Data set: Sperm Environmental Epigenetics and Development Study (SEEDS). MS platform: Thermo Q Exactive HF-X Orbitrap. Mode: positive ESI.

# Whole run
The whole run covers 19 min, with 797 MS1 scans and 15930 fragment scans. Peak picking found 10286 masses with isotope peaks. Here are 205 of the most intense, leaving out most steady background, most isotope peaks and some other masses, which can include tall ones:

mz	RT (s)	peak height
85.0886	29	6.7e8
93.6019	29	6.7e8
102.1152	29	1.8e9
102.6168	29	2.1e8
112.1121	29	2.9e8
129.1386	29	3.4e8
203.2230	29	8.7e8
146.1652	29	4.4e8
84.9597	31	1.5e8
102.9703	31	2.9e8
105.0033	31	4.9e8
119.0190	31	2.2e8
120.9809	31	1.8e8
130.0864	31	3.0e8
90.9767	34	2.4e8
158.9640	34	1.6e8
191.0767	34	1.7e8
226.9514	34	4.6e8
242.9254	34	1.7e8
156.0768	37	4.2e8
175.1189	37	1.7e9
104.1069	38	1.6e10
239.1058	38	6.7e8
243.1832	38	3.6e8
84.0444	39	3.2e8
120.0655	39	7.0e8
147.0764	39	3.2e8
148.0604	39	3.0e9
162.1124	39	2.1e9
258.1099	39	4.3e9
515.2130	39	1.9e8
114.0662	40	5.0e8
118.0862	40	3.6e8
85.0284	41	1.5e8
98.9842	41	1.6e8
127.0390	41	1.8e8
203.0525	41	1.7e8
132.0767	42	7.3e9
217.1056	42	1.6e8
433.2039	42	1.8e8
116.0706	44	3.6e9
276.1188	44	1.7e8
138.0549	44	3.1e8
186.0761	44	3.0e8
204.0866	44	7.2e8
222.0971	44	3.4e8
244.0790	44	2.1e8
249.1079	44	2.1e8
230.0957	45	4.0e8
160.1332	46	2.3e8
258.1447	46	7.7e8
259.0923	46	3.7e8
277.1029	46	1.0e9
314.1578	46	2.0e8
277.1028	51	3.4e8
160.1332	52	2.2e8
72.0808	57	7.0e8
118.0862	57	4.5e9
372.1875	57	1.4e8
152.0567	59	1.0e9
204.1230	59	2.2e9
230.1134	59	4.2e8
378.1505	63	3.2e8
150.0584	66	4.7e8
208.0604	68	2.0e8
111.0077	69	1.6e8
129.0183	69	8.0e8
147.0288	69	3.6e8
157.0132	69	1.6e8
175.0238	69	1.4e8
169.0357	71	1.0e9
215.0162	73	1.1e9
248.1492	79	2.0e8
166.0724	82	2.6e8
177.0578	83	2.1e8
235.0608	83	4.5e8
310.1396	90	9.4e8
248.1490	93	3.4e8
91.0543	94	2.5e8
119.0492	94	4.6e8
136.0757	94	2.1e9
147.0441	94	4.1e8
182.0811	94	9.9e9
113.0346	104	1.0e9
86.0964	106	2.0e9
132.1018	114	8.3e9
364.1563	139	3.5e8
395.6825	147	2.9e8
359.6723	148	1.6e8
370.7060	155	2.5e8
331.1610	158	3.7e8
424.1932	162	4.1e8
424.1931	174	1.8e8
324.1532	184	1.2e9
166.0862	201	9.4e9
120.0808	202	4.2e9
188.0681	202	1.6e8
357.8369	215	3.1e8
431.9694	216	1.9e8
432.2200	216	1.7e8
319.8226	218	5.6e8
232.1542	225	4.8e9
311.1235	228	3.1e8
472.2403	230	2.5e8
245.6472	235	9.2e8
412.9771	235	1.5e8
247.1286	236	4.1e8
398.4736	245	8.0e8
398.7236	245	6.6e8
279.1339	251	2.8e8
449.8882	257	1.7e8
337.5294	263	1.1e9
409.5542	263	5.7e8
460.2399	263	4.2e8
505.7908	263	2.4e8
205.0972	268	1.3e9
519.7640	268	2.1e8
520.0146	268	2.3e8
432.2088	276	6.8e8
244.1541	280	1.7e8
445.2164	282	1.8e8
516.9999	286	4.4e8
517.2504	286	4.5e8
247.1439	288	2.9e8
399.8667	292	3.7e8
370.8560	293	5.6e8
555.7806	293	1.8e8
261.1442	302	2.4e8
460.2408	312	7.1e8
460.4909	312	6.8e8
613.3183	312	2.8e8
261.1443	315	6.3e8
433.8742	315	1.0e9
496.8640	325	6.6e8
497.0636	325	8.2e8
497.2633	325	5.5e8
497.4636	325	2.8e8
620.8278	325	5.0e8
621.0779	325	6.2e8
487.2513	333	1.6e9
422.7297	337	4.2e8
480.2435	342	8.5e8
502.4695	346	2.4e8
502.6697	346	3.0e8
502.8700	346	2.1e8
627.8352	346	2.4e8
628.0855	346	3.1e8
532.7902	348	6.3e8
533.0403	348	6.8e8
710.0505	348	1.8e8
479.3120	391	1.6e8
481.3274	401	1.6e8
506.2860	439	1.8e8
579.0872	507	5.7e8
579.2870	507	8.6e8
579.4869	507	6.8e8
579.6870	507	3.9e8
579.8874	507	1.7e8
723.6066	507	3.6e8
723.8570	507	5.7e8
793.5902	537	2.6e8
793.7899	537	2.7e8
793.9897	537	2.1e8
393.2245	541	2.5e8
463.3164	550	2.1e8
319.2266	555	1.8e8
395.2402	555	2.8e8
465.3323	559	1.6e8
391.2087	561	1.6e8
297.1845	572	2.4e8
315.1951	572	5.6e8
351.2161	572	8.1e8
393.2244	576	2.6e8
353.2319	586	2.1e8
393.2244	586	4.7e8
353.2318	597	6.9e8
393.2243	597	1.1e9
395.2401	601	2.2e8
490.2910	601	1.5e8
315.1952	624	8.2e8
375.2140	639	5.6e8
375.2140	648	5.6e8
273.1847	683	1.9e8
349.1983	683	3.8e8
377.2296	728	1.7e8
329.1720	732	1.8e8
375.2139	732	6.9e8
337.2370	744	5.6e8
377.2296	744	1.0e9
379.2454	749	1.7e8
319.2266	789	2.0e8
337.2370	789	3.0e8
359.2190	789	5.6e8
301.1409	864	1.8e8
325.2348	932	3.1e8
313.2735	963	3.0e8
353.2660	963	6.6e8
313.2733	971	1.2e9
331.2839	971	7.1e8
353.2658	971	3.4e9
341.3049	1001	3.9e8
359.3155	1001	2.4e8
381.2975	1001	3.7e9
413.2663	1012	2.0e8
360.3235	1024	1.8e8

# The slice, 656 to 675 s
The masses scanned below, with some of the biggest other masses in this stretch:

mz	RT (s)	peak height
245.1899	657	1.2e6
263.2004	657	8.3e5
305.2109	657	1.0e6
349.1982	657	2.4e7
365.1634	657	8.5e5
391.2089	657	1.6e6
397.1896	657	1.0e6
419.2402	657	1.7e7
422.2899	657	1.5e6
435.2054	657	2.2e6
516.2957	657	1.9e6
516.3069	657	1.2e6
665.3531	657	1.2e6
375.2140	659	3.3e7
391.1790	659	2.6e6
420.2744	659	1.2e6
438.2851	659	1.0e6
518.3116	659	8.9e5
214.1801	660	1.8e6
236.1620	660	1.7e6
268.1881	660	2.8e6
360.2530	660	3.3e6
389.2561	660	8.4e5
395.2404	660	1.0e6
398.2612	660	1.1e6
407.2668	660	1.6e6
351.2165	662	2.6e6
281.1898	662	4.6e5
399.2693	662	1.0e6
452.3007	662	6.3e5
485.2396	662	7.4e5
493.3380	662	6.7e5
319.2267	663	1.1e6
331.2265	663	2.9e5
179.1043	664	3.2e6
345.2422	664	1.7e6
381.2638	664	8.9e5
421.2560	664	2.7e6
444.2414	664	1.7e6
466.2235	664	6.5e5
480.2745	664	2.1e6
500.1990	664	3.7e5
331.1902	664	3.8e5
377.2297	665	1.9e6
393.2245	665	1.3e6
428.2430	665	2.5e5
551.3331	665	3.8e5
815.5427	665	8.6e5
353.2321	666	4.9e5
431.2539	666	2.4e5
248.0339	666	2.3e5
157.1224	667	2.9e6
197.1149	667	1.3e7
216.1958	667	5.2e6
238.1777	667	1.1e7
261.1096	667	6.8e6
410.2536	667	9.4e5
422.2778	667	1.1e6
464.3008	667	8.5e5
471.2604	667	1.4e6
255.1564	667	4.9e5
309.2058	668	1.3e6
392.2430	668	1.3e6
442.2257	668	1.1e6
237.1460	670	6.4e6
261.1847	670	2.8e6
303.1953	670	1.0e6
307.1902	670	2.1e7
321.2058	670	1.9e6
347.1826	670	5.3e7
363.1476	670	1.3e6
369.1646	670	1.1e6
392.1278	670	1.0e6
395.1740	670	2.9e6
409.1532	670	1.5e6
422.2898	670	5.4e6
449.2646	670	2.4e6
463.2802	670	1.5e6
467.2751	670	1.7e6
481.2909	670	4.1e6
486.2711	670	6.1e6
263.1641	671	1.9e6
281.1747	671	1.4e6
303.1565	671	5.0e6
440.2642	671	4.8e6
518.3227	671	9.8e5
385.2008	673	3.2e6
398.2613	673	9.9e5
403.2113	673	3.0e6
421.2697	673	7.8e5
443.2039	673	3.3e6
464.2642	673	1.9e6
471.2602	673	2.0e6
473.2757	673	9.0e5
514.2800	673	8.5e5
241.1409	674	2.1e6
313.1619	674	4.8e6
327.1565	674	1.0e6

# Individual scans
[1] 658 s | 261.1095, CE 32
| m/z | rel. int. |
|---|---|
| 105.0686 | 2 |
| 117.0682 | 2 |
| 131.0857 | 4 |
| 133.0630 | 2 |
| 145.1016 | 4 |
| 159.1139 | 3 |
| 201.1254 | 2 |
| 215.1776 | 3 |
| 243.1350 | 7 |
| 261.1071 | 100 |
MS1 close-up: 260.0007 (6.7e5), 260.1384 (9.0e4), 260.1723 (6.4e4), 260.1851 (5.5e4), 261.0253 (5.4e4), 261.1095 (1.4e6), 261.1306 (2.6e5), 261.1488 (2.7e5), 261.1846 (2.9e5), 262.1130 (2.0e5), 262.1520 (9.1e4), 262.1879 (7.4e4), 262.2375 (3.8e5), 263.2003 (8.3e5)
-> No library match. No confident formula. Low-mass fragments fit 145.1016 C11H13+, 131.0857 C10H11+.

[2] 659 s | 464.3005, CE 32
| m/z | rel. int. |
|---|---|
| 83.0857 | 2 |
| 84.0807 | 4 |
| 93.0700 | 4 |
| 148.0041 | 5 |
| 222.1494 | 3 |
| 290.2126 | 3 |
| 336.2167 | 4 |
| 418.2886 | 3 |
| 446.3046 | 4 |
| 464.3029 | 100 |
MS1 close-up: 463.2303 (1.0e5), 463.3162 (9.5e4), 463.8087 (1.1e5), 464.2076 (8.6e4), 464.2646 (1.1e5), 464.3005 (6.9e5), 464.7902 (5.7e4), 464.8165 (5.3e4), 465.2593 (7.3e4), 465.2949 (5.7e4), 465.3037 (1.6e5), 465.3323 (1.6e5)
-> Ion formula C26H42NO6+; adduct and structure open. A better scan would help confirm this. Estimated probability 0.97.
Annotated peaks: 83.0857 = C6H11+; 84.0807 = C5H10N+; 93.0700 = C7H9+; 222.1494 = C13H20NO2+; 290.2126 = C18H28NO2+; 336.2167 = C19H30NO4+; 464.3029 = precursor

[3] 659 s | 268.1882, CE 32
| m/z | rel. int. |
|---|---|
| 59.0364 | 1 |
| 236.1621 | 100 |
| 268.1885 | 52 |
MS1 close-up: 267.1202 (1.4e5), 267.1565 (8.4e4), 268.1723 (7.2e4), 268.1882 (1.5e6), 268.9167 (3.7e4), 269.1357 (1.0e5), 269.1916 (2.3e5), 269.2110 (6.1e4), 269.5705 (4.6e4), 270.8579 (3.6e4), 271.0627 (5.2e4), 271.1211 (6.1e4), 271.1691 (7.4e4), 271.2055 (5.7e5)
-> Tentative composition C13H27NNaO3+. Estimated probability 0.54.
Annotated peaks: 236.1621 = C12H23NNaO2+ loss of CH4O; 268.1885 = precursor

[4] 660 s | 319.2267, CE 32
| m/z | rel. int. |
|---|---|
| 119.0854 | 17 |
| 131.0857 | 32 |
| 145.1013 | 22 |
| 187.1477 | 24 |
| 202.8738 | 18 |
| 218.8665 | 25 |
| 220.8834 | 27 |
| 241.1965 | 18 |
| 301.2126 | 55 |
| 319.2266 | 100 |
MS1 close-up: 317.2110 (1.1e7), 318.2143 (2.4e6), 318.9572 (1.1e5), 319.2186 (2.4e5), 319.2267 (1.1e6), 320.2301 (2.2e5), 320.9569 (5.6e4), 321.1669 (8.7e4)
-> Ion formula C20H31O3+; adduct and structure open.

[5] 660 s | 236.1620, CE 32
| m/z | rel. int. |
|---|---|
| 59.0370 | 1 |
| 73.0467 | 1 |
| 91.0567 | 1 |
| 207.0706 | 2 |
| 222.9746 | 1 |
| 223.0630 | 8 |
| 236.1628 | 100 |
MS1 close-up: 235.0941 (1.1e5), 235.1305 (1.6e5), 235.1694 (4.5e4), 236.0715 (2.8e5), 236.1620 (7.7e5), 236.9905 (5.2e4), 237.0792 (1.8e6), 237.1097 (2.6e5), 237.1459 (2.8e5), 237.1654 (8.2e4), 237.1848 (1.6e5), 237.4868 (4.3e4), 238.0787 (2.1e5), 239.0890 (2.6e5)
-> Elutes with scan 3, whose fragments include this mass, so it may be a piece broken off in the ion source. Going by this scan only: Reads as siloxane background ion. Estimated probability 0.95.

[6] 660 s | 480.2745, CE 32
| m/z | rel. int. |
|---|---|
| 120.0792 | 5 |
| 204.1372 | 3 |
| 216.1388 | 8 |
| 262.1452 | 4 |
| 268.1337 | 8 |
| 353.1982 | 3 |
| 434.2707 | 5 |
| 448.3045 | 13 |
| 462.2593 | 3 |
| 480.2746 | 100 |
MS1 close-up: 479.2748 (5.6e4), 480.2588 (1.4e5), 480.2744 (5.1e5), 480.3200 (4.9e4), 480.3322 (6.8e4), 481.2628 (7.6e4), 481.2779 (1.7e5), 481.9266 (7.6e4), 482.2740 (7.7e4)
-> C29H38NO5+; most likely C29H37NO5 as [M+H]+. No structure assigned. Estimated probability 0.75.
Annotated peaks: 216.1388 = C14H18NO+; 268.1337 = C17H18NO2+; 353.1982 = C22H27NO3+•; 434.2707 = C28H36NO3+ loss of CH2O2; 480.2746 = precursor

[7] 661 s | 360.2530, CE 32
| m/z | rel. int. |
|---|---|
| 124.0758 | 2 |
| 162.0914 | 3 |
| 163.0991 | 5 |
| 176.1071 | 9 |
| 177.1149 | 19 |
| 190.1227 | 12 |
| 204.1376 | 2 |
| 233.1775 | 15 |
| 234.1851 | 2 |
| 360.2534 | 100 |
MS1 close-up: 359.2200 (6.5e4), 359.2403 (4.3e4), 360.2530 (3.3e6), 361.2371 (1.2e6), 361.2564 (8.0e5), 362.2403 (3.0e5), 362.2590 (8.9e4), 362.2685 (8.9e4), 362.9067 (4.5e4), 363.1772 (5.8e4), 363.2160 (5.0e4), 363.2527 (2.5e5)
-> Ion formula C22H34NO3+; adduct and structure open. Estimated probability 0.90.
Annotated peaks: 124.0758 = C7H10NO+; 162.0914 = C10H12NO+; 163.0991 = C10H13NO+•; 176.1071 = C11H14NO+; 190.1227 = C12H16NO+; 204.1376 = C13H18NO+; 233.1775 = C15H23NO+•; 234.1851 = C15H24NO+; 360.2534 = precursor

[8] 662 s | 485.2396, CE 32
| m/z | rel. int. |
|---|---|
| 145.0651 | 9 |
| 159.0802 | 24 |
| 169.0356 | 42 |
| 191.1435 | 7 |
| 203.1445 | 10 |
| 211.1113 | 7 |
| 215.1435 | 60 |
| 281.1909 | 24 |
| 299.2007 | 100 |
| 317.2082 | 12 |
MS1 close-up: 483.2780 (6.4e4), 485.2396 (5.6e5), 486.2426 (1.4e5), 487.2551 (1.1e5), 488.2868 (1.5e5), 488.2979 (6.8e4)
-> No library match. Formula candidates: C25H33N4O6+, score 0.19.

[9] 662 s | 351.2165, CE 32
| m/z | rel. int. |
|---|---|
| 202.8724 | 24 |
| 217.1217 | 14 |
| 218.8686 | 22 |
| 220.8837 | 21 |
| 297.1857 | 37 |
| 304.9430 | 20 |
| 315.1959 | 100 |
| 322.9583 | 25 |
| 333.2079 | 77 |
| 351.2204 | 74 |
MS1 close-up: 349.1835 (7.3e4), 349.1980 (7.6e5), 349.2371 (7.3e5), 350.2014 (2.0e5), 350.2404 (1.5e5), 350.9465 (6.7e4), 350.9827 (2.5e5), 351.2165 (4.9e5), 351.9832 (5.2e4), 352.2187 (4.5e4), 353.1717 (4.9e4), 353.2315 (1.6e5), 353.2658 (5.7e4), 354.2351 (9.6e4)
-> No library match. No confident formula. Mass differences fit 2 H2O to 315.1959, 3 H2O to 297.1857.

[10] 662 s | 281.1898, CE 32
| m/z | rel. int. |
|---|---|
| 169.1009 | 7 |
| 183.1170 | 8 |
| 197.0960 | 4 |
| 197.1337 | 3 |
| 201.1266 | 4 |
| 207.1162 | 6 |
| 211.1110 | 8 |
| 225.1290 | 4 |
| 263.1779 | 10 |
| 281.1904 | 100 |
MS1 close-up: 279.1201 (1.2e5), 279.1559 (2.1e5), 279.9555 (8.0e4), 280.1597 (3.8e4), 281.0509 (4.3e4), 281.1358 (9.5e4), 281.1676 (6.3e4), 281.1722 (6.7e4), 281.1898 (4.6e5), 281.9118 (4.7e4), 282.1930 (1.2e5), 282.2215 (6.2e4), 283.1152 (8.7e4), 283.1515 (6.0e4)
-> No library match. No confident formula. Low-mass fragments fit 169.1009 C13H13+.

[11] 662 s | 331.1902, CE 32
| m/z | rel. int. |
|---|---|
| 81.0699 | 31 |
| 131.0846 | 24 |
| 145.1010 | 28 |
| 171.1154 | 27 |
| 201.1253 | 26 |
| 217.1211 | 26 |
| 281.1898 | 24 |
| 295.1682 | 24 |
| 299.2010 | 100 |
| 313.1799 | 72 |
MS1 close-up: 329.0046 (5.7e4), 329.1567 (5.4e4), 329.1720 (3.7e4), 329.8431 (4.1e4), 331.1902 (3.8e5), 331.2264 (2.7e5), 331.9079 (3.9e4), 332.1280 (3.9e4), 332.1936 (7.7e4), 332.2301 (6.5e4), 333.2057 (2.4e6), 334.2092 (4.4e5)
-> Ion formula C20H27O4+; adduct and structure open. Estimated probability 1.00.
Annotated peaks: 81.0699 = C6H9+; 145.1010 = C11H13+; 313.1799 = C20H25O3+ loss of H2O

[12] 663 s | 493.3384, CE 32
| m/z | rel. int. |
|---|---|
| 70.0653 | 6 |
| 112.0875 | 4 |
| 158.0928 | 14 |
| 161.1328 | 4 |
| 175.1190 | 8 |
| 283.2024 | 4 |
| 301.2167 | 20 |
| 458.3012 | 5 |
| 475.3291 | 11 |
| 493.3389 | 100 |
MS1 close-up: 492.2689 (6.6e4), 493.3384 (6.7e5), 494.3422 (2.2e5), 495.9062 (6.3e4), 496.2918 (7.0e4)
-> C26H45N4O5+; most likely C26H44N4O5 as [M+H]+. No structure assigned. Estimated probability 0.84.
Candidates for C26H44N4O5 [M+H]+, with the chance of each: CCCCCC(O)C=CC1C=CC(=O)C1CCCCCCC(=O)NC(CCCNC(=N)N)C(=O)O (in silico), p=0.15; other, p=0.85
Annotated peaks: 70.0653 = C4H8N+; 112.0875 = C5H10N3+; 158.0928 = C6H12N3O2+; 161.1328 = C12H17+; 175.1190 = C6H15N4O2+; 283.2024 = C15H27N2O3+; 301.2167 = C20H29O2+; 458.3012 = C26H40N3O4+ loss of H2O + NH3; 475.3291 = C26H43N4O4+ loss of H2O; 493.3389 = precursor

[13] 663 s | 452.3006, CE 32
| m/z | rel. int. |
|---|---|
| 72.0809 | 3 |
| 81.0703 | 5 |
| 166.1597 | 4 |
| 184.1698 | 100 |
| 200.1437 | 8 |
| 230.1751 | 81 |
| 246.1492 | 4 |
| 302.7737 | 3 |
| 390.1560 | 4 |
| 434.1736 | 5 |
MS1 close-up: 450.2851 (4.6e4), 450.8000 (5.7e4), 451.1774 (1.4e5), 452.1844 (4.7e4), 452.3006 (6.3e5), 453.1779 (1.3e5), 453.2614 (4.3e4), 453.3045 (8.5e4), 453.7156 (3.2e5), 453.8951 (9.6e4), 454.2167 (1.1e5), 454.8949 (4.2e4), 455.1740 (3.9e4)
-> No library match. Formula candidates: C25H42NO6+, score 0.89. Under C25H42NO6+: fragment formulas: 246.1492 C15H20NO2+, 230.1751 C12H24NO3+, 200.1437 C14H18N+, 184.1698 C11H22NO+, 81.0703 C6H9+.

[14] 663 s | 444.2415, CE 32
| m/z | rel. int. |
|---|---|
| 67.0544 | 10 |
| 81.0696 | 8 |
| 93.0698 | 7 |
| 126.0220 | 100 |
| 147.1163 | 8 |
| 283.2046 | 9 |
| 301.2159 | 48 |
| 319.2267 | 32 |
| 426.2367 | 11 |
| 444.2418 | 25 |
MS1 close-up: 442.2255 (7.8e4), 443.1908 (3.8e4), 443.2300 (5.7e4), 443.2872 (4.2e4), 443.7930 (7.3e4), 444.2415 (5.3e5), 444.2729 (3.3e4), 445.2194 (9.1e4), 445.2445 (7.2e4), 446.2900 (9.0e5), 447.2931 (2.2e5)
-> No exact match. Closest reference: FA 18:3 amide of taurine ([M+H]+ 386.2360), shifted by +58.0055 (+C2H2O2). Ion C22H38NO6S+, neutral C22H37NO6S. The scaffold is a hypothesis.
Annotated peaks: 81.0696 = C6H9+; 93.0698 = C7H9+; 126.0220 = C2H8NO3S+; 147.1163 = C11H15+; 301.2159 = C20H29O2+; 319.2267 = C20H31O3+; 444.2418 = precursor

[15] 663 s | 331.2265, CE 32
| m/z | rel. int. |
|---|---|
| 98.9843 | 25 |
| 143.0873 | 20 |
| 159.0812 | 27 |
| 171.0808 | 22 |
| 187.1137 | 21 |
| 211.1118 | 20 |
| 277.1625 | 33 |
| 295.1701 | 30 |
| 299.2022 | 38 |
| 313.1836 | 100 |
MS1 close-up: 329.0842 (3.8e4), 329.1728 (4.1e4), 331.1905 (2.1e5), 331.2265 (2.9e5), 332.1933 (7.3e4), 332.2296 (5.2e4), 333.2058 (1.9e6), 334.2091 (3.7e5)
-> Tentative composition C21H31O3+.

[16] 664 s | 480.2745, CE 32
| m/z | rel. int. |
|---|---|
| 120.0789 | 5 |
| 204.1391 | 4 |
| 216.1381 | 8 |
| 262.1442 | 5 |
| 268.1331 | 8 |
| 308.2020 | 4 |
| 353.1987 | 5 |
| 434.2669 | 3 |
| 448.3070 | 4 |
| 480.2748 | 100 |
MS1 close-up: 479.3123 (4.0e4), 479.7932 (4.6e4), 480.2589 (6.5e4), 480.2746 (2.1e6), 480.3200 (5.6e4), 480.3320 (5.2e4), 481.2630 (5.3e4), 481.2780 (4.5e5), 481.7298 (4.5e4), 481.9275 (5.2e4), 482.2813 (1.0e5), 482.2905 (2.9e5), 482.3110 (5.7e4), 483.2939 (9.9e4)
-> C29H38NO5+; most likely C29H37NO5 as [M+H]+. No structure assigned. Estimated probability 0.75.
Annotated peaks: 204.1391 = C13H18NO+; 216.1381 = C14H18NO+; 262.1442 = C15H20NO3+; 268.1331 = C17H18NO2+; 308.2020 = C21H26NO+; 353.1987 = C22H27NO3+•; 480.2748 = precursor

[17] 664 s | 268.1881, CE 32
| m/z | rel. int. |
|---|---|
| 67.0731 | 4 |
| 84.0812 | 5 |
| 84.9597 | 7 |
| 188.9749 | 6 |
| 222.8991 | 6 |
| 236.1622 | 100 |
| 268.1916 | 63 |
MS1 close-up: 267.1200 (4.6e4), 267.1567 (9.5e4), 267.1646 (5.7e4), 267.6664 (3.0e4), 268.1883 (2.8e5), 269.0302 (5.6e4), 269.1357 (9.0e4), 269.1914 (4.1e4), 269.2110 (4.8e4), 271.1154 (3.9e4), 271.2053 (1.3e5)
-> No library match. No confident formula. Mass differences fit CH4O to 236.1622. Low-mass fragments fit 84.0812 C5H10N+.

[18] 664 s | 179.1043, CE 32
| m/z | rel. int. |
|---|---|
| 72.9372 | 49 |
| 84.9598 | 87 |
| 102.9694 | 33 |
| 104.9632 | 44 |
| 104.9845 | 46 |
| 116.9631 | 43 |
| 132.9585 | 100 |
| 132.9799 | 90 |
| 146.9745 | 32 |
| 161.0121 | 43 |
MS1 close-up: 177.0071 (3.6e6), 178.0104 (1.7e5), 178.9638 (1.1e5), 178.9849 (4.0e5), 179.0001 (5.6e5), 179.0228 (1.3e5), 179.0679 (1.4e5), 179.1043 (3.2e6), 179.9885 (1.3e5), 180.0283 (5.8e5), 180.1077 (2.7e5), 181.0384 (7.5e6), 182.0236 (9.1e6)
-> Tentative composition C9H16NaO2+. Another ion of the same compound would help confirm this. Some main peaks are unassigned, so the spectrum may be mixed.

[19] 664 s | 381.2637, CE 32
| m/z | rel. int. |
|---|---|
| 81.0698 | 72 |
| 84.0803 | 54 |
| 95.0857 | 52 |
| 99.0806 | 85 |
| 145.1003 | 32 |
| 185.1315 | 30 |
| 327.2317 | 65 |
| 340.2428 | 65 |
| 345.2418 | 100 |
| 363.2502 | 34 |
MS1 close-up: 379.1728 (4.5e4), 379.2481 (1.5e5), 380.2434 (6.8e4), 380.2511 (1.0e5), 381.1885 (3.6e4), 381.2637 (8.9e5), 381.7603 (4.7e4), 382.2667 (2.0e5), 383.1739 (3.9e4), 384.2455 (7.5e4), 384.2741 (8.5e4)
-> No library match. No confident formula. Mass differences fit 2 H2O to 345.2418, 3 H2O to 327.2317. Low-mass fragments fit 99.0806 C6H11O+, 95.0857 C7H11+, 84.0803 C5H10N+, 81.0698 C6H9+. Commonly read as 84.0803 (lysine or pipecolate immonium), though other structures fit.

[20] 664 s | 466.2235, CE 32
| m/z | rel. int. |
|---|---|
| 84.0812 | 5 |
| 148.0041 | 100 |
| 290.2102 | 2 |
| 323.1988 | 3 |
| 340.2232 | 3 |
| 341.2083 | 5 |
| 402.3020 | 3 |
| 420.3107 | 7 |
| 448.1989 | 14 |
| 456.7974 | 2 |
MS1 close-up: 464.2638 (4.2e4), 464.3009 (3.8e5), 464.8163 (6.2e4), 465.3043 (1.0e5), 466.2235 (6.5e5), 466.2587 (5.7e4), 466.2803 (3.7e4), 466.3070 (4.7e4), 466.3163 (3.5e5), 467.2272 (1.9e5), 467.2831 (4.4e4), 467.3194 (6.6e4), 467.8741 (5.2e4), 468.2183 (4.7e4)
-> Appears at about the same time as scan 14, and together they fit one molecule, C22H37NO6S, as [M+H]+ there and [M+Na]+ here. That would make the ion C22H37NNaO6S+.
Annotated peaks: 84.0812 = C5H10N+; 148.0041 = C2H7NNaO3S+; 341.2083 = C20H30NaO3+

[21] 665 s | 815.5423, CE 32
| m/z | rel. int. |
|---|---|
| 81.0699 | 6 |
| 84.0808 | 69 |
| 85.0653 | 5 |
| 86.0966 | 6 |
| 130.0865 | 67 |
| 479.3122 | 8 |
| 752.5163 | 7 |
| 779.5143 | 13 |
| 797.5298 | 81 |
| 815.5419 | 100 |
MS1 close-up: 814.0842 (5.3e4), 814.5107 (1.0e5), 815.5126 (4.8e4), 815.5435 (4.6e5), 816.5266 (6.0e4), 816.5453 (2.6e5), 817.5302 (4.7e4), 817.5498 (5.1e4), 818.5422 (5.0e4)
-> [M+H]+ of C46H74N2O10; a weak lead is CCC1C=C(C)CC(C)CC(OC)C2OC(O)(C(=O)C(=O)N3CCCCC3C(=O)OC(C(C)=CC3CCC(N)C(OC=C(C)C)C3)C(C)CCC1=O)C(C)CC2OC or something close to it. Estimated probability 0.51.
Annotated peaks: 81.0699 = C6H9+; 84.0808 = C5H10N+; 85.0653 = C5H9O+; 86.0966 = C5H12N+; 130.0865 = C6H12NO2+; 479.3122 = C26H43N2O6+; 797.5298 = C46H73N2O9+ loss of H2O; 815.5419 = precursor

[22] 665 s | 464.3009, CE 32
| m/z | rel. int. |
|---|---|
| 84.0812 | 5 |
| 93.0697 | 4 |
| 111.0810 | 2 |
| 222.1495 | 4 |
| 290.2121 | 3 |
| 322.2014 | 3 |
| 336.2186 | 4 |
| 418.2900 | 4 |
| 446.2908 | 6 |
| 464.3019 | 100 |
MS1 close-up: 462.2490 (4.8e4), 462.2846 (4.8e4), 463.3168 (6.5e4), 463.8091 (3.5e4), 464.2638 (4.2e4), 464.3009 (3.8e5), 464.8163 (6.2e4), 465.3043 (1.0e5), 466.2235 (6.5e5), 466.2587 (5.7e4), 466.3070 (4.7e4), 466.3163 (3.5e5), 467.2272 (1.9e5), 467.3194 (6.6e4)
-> Ion formula C26H42NO6+; adduct and structure open. Estimated probability 0.97.
Annotated peaks: 84.0812 = C5H10N+; 93.0697 = C7H9+; 111.0810 = C7H11O+; 222.1495 = C13H20NO2+; 290.2121 = C18H28NO2+; 322.2014 = C18H28NO4+; 446.2908 = C26H40NO5+ loss of H2O; 464.3019 = precursor

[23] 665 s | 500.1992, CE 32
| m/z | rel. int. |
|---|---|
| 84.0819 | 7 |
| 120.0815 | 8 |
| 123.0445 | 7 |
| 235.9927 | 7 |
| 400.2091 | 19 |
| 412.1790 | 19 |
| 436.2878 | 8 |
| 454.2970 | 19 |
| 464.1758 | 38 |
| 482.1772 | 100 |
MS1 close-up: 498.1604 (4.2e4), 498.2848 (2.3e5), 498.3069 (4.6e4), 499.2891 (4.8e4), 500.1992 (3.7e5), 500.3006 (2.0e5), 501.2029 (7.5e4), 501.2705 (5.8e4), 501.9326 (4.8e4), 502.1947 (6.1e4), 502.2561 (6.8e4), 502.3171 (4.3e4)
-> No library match. No confident formula. Low-mass fragments fit 123.0445 C7H7O2+, 120.0815 C8H10N+.

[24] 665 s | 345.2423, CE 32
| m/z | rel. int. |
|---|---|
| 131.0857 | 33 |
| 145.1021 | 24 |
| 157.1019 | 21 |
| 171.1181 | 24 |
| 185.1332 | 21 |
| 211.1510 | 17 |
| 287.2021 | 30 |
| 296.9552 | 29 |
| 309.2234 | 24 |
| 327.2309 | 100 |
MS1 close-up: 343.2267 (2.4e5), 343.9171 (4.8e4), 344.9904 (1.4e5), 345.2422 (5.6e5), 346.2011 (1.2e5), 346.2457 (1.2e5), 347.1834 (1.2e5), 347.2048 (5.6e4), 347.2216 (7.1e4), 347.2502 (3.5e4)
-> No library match. Formula candidates: C22H33O3+, score 0.92. Under C22H33O3+: fragments: 327.2309 C22H31O2+, 185.1332 C14H17+, 157.1019 C12H13+, 145.1021 C11H13+, 131.0857 C10H11+. Mass differences fit H2O to 327.2309.

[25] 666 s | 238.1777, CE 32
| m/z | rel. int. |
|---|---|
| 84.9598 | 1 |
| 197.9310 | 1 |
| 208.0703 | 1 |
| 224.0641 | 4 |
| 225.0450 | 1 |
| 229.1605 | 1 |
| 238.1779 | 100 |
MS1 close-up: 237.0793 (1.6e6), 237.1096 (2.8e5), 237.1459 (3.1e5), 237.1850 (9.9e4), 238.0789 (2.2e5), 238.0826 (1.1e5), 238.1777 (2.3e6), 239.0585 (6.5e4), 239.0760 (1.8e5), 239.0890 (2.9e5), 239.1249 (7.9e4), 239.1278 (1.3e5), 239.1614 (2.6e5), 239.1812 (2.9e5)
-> Ion formula C12H25NNaO2+; adduct and structure open. Another ion of the same compound would help confirm this.

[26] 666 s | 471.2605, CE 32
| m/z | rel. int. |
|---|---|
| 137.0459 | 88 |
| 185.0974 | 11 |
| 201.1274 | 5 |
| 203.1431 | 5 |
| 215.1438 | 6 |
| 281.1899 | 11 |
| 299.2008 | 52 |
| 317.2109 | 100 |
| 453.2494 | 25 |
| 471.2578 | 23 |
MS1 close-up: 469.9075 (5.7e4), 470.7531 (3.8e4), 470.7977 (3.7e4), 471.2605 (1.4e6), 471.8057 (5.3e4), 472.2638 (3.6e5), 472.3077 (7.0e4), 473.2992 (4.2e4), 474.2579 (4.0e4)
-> Tentative composition C25H35N4O5+. Another ion of the same compound would help confirm this. Estimated probability 0.72.
Annotated peaks: 137.0459 = C5H5N4O+; 201.1274 = C14H17O+; 203.1431 = C14H19O+; 215.1438 = C15H19O+; 281.1899 = C20H25O+; 299.2008 = C20H27O2+; 317.2109 = C20H29O3+; 453.2494 = C25H33N4O4+ loss of H2O; 471.2578 = precursor

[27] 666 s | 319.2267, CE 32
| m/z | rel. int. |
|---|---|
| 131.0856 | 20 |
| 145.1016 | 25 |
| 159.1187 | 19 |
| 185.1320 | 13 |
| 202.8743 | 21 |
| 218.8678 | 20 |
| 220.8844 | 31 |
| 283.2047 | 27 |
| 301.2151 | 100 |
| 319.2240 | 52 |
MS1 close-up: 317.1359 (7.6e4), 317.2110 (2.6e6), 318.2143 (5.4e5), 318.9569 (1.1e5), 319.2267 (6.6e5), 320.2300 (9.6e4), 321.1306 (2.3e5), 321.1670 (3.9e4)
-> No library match. No confident formula. Mass differences fit H2O to 301.2151, 2 H2O to 283.2047. Low-mass fragments fit 145.1016 C11H13+, 131.0856 C10H11+.

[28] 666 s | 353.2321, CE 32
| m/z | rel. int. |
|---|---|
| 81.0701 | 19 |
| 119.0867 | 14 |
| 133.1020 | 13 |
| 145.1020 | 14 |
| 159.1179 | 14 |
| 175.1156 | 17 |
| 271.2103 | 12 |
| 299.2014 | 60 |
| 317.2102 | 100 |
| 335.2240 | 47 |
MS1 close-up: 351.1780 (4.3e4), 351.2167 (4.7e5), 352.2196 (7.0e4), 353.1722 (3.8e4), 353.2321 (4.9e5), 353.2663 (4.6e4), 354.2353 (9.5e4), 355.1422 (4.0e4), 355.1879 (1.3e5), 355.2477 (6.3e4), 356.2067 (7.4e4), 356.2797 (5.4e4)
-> C20H33O5+; most likely C20H32O5 as [M+H]+. No structure assigned. Estimated probability 0.72.
Candidates for C20H32O5 [M+H]+, with the chance of each: 15-keto Prostaglandin E1, CCCCCC(=O)C=CC1C(O)CC(=O)C1CCCCCCC(=O)O, p=0.15; 20-hydroxy prostaglandin A1, O=C(O)CCCCCCC1C(=O)C=CC1C=CC(O)CCCCCO, p=0.08; other, p=0.77
Annotated peaks: 81.0701 = C6H9+; 133.1020 = C10H13+; 145.1020 = C11H13+; 159.1179 = C12H15+; 299.2014 = C20H27O2+ loss of 3 H2O; 317.2102 = C20H29O3+ loss of 2 H2O

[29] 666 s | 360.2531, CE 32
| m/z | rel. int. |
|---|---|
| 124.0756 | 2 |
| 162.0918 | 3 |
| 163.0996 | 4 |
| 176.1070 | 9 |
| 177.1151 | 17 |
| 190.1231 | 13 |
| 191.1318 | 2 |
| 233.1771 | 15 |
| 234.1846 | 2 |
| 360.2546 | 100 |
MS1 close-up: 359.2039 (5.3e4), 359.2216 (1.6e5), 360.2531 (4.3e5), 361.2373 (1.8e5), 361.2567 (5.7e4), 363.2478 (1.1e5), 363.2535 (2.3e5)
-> Ion formula C22H34NO3+; adduct and structure open. Estimated probability 0.90.
Annotated peaks: 124.0756 = C7H10NO+; 162.0918 = C10H12NO+; 163.0996 = C10H13NO+•; 176.1070 = C11H14NO+; 190.1231 = C12H16NO+; 233.1771 = C15H23NO+•; 234.1846 = C15H24NO+; 360.2546 = precursor

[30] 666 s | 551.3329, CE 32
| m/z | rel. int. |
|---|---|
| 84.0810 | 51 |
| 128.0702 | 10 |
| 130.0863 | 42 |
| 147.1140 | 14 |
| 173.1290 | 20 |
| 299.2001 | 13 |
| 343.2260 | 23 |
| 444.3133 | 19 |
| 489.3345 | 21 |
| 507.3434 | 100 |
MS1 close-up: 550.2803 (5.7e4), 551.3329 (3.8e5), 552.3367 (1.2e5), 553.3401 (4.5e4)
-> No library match. No confident formula. Mass differences fit CO2 to 507.3434. Low-mass fragments fit 173.1290 C8H17N2O2+, 130.0863 C6H12NO2+, 84.0810 C5H10N+. Commonly read as 84.0810 (lysine or pipecolate immonium), though other structures fit.

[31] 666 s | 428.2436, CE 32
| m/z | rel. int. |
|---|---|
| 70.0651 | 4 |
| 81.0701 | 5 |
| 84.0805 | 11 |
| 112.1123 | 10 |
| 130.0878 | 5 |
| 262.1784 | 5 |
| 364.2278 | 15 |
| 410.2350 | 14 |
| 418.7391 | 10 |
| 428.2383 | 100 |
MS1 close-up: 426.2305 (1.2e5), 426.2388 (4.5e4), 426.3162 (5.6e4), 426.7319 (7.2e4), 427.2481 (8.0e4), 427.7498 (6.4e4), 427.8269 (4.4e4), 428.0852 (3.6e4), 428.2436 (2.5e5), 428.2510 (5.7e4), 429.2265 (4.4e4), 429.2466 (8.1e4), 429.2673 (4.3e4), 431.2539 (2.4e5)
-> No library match. No confident formula. Mass differences fit CH2O2 + H2O to 364.2278. Low-mass fragments fit 112.1123 C7H14N+, 84.0805 C5H10N+, 81.0701 C6H9+, 70.0651 C4H8N+. Commonly read as 84.0805 (lysine or pipecolate immonium), 70.0651 (proline immonium), though other structures fit.

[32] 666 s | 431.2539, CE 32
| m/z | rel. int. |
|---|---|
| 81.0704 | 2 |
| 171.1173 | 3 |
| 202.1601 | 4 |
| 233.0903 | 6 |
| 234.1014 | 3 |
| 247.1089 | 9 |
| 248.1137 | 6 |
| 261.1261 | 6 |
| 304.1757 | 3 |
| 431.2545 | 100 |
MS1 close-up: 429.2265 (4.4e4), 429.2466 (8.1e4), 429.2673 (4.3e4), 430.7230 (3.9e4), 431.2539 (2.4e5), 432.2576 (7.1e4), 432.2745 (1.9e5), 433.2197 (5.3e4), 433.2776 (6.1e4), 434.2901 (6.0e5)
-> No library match. No confident formula. Low-mass fragments fit 171.1173 C13H15+, 81.0704 C6H9+.

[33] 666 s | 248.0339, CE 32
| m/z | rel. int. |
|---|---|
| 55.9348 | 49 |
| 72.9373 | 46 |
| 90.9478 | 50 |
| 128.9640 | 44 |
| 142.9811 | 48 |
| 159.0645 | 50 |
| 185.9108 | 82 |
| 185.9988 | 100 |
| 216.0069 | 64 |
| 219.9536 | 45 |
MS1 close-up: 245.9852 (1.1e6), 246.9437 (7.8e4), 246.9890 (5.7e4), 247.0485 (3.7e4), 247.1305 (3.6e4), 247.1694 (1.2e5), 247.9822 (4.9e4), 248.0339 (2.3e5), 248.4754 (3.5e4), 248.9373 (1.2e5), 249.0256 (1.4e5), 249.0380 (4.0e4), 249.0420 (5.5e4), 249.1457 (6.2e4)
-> Reads as inorganic or metal-containing ion. Estimated probability 0.80.

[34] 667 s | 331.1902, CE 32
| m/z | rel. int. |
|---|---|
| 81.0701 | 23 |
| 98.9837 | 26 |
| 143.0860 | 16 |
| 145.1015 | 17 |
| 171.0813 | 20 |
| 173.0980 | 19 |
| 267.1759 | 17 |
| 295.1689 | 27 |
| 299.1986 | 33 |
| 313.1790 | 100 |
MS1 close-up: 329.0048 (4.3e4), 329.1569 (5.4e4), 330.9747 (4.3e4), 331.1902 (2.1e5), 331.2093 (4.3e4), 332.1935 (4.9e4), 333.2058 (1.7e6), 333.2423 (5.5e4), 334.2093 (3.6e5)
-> Ion formula C20H27O4+; adduct and structure open. Estimated probability 0.97.
Annotated peaks: 81.0701 = C6H9+; 143.0860 = C11H11+; 145.1015 = C11H13+; 171.0813 = C12H11O+; 295.1689 = C20H23O2+ loss of 2 H2O; 313.1790 = C20H25O3+ loss of H2O

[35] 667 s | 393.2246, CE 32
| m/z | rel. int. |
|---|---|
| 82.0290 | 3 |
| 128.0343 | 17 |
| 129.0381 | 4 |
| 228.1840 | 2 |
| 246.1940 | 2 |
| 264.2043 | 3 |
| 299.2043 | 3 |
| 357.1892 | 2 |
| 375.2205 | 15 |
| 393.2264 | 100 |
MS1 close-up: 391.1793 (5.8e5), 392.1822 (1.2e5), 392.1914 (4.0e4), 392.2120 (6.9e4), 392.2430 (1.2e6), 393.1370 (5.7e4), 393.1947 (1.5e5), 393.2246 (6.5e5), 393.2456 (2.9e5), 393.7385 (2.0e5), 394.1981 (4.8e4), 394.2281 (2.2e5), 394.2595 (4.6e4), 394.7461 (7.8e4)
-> Ion formula C20H34NaO6+; adduct and structure open. A better scan would help confirm this. The spectrum may be mixed.

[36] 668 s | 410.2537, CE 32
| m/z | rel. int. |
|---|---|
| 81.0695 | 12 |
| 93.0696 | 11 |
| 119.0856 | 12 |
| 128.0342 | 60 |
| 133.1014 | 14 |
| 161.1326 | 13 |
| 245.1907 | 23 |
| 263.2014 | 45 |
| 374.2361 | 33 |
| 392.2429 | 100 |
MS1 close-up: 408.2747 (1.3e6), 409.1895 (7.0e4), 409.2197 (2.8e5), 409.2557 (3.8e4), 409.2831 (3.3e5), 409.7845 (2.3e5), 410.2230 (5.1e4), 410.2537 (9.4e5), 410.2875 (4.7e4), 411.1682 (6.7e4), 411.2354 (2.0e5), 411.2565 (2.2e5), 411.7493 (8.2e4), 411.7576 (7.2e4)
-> Ion formula C22H36NO6+; adduct and structure open. Estimated probability 0.99.
Annotated peaks: 81.0695 = C6H9+; 93.0696 = C7H9+; 119.0856 = C9H11+; 128.0342 = C5H6NO3+; 133.1014 = C10H13+; 161.1326 = C12H17+; 245.1907 = C17H25O+; 263.2014 = C17H27O2+; 392.2429 = C22H34NO5+ loss of H2O

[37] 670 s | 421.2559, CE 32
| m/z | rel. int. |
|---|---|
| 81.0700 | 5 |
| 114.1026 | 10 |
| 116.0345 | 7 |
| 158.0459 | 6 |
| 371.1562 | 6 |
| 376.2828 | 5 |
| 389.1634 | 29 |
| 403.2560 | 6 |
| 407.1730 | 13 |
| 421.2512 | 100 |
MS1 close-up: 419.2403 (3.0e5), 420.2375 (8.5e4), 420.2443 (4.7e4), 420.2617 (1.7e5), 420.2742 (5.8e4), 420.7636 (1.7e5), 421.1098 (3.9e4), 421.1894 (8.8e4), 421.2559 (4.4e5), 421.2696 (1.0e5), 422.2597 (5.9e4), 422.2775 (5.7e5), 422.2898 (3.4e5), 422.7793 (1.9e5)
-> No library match. No confident formula. Low-mass fragments fit 158.0459 C7H4N5+, 116.0345 C4H6NO3+, 114.1026 C5H12N3+, 81.0700 C6H9+.

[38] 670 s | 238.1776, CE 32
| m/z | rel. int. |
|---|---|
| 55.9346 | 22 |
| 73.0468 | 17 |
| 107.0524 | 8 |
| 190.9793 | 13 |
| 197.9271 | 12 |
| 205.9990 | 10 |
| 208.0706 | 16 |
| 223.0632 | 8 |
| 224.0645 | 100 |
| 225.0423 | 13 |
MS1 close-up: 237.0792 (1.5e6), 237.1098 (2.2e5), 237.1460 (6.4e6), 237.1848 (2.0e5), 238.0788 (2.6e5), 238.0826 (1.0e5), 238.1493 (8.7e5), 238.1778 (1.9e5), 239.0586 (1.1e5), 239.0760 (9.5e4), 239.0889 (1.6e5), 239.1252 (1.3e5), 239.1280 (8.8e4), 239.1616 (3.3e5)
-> Tentative composition C12H25NNaO2+. Another ion of the same compound would help confirm this. The spectrum may be mixed.

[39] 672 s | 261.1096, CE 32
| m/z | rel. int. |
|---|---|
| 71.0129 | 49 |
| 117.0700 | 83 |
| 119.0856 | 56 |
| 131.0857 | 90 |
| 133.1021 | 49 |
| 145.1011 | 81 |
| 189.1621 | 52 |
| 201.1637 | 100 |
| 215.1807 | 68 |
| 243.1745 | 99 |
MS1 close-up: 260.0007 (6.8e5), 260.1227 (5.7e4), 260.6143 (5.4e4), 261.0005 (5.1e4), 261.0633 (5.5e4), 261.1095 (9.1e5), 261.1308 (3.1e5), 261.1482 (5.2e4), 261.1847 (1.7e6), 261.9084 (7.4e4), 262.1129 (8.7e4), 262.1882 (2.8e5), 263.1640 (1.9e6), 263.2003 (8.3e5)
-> Tentative composition C13H18NaO4+. This spectrum alone may not be enough to confirm it. Estimated probability 0.66. The spectrum may be mixed.
Annotated peaks: 71.0129 = C3H3O2+; 117.0700 = C9H9+; 119.0856 = C9H11+; 131.0857 = C10H11+; 133.1021 = C10H13+; 145.1011 = C11H13+

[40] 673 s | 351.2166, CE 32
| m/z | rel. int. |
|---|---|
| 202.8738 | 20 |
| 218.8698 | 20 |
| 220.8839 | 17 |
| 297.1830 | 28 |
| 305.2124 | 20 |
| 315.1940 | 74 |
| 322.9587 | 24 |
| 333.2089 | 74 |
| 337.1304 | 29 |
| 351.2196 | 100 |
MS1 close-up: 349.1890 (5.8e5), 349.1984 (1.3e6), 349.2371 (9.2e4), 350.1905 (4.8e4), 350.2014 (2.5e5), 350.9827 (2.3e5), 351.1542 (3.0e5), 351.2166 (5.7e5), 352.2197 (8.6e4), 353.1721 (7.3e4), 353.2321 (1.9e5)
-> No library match. No confident formula. Mass differences fit CH2O2 to 305.2124.

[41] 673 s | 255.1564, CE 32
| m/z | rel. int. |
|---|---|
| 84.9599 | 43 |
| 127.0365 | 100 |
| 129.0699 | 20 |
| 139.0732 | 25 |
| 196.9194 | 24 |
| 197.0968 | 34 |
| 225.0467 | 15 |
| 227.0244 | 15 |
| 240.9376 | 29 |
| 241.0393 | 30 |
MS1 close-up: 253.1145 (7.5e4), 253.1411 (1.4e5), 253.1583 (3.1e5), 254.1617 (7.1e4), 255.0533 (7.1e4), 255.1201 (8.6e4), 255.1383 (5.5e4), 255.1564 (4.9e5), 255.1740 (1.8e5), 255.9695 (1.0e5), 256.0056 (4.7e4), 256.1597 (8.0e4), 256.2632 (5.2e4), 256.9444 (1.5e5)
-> Tentative composition C12H24NaO4+.

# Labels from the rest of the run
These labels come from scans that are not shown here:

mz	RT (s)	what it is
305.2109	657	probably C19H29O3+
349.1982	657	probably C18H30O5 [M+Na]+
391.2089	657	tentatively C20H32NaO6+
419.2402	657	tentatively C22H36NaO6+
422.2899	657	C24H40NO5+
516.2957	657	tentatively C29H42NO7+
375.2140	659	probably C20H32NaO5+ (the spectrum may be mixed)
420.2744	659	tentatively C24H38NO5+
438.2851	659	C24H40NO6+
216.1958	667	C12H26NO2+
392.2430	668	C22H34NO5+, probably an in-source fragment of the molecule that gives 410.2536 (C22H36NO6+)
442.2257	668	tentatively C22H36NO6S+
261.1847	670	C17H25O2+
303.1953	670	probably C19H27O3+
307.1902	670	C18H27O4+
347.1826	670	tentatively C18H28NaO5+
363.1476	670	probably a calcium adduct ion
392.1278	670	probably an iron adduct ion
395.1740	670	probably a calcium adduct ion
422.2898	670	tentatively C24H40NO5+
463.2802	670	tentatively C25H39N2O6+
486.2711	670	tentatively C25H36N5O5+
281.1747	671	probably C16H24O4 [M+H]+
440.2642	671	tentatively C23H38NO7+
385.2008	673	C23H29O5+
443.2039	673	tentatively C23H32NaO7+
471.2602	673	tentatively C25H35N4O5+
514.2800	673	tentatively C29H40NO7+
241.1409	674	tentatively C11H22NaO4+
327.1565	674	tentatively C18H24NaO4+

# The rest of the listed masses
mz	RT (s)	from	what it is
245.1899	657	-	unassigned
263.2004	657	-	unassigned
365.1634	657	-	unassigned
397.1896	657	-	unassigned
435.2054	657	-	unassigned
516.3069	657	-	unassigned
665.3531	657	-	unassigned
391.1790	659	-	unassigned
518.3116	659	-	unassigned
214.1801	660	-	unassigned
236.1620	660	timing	probably an in-source fragment of the molecule that gives 268.1881 (tentatively C13H27NNaO3+)
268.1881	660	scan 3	tentatively C13H27NNaO3+
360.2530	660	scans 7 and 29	C22H34NO3+
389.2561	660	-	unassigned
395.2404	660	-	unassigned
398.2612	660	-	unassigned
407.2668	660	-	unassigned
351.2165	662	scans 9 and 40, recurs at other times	unassigned (perhaps background, or a peak's tail)
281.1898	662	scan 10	unassigned
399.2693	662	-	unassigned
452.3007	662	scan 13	unassigned
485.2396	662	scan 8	unassigned
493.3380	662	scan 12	probably C26H44N4O5 [M+H]+
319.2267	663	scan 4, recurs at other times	probably C20H31O3+ (perhaps background, or a peak's tail)
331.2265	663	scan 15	tentatively C21H31O3+
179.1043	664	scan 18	tentatively C9H16NaO2+ (the spectrum may be mixed)
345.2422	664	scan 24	unassigned
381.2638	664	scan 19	unassigned
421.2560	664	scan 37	unassigned
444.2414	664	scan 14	probably C22H37NO6S [M+H]+
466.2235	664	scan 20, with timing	probably [M+Na]+ of the molecule that gives 444.2414 (C22H37NO6S)
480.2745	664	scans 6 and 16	probably C29H37NO5 [M+H]+
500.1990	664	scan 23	unassigned
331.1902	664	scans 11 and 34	C20H27O4+
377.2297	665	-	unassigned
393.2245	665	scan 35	probably C20H34NaO6+ (the spectrum may be mixed)
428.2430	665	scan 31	unassigned
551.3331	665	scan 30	unassigned
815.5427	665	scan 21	tentatively CCC1C=C(C)CC(C)CC(OC)C2OC(O)(C(=O)C(=O)N3CCCCC3C(=O)OC(C(C)=CC3CCC(N)C(OC=C(C)C)C3)C(C)CCC1=O)C(C)CC2OC or an isomer, C46H74N2O10 [M+H]+
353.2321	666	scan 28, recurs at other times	probably C20H32O5 [M+H]+ (perhaps background, or a peak's tail)
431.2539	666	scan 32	unassigned
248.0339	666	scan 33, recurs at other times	probably an inorganic or metal-containing ion (perhaps background, or a peak's tail)
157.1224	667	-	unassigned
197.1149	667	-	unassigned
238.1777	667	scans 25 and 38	probably C12H25NNaO2+
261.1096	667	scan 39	tentatively C13H18NaO4+ (the spectrum may be mixed)
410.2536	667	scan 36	C22H36NO6+
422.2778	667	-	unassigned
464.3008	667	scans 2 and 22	probably C26H42NO6+
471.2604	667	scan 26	tentatively C25H35N4O5+
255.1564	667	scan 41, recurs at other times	tentatively C12H24NaO4+ (perhaps background, or a peak's tail)
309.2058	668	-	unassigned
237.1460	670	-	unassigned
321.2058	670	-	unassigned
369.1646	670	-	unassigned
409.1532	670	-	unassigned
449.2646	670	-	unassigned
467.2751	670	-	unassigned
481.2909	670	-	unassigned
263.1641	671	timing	probably [M+H-H2O]+ of the molecule that gives 281.1747 (C16H24O4)
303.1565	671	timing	probably [M+Na]+ of the molecule that gives 281.1747 (C16H24O4)
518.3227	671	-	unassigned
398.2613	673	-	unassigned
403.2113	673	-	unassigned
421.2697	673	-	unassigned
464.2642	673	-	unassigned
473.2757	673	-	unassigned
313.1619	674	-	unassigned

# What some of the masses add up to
- At 664 s, 2 masses probably come from one molecule, C22H37NO6S: 444.2414 [M+H]+ and 466.2235 [M+Na]+.
- At 671 s, 3 masses probably come from one molecule, C16H24O4: 281.1747 [M+H]+, 303.1565 [M+Na]+ and 263.1641 [M+H-H2O]+.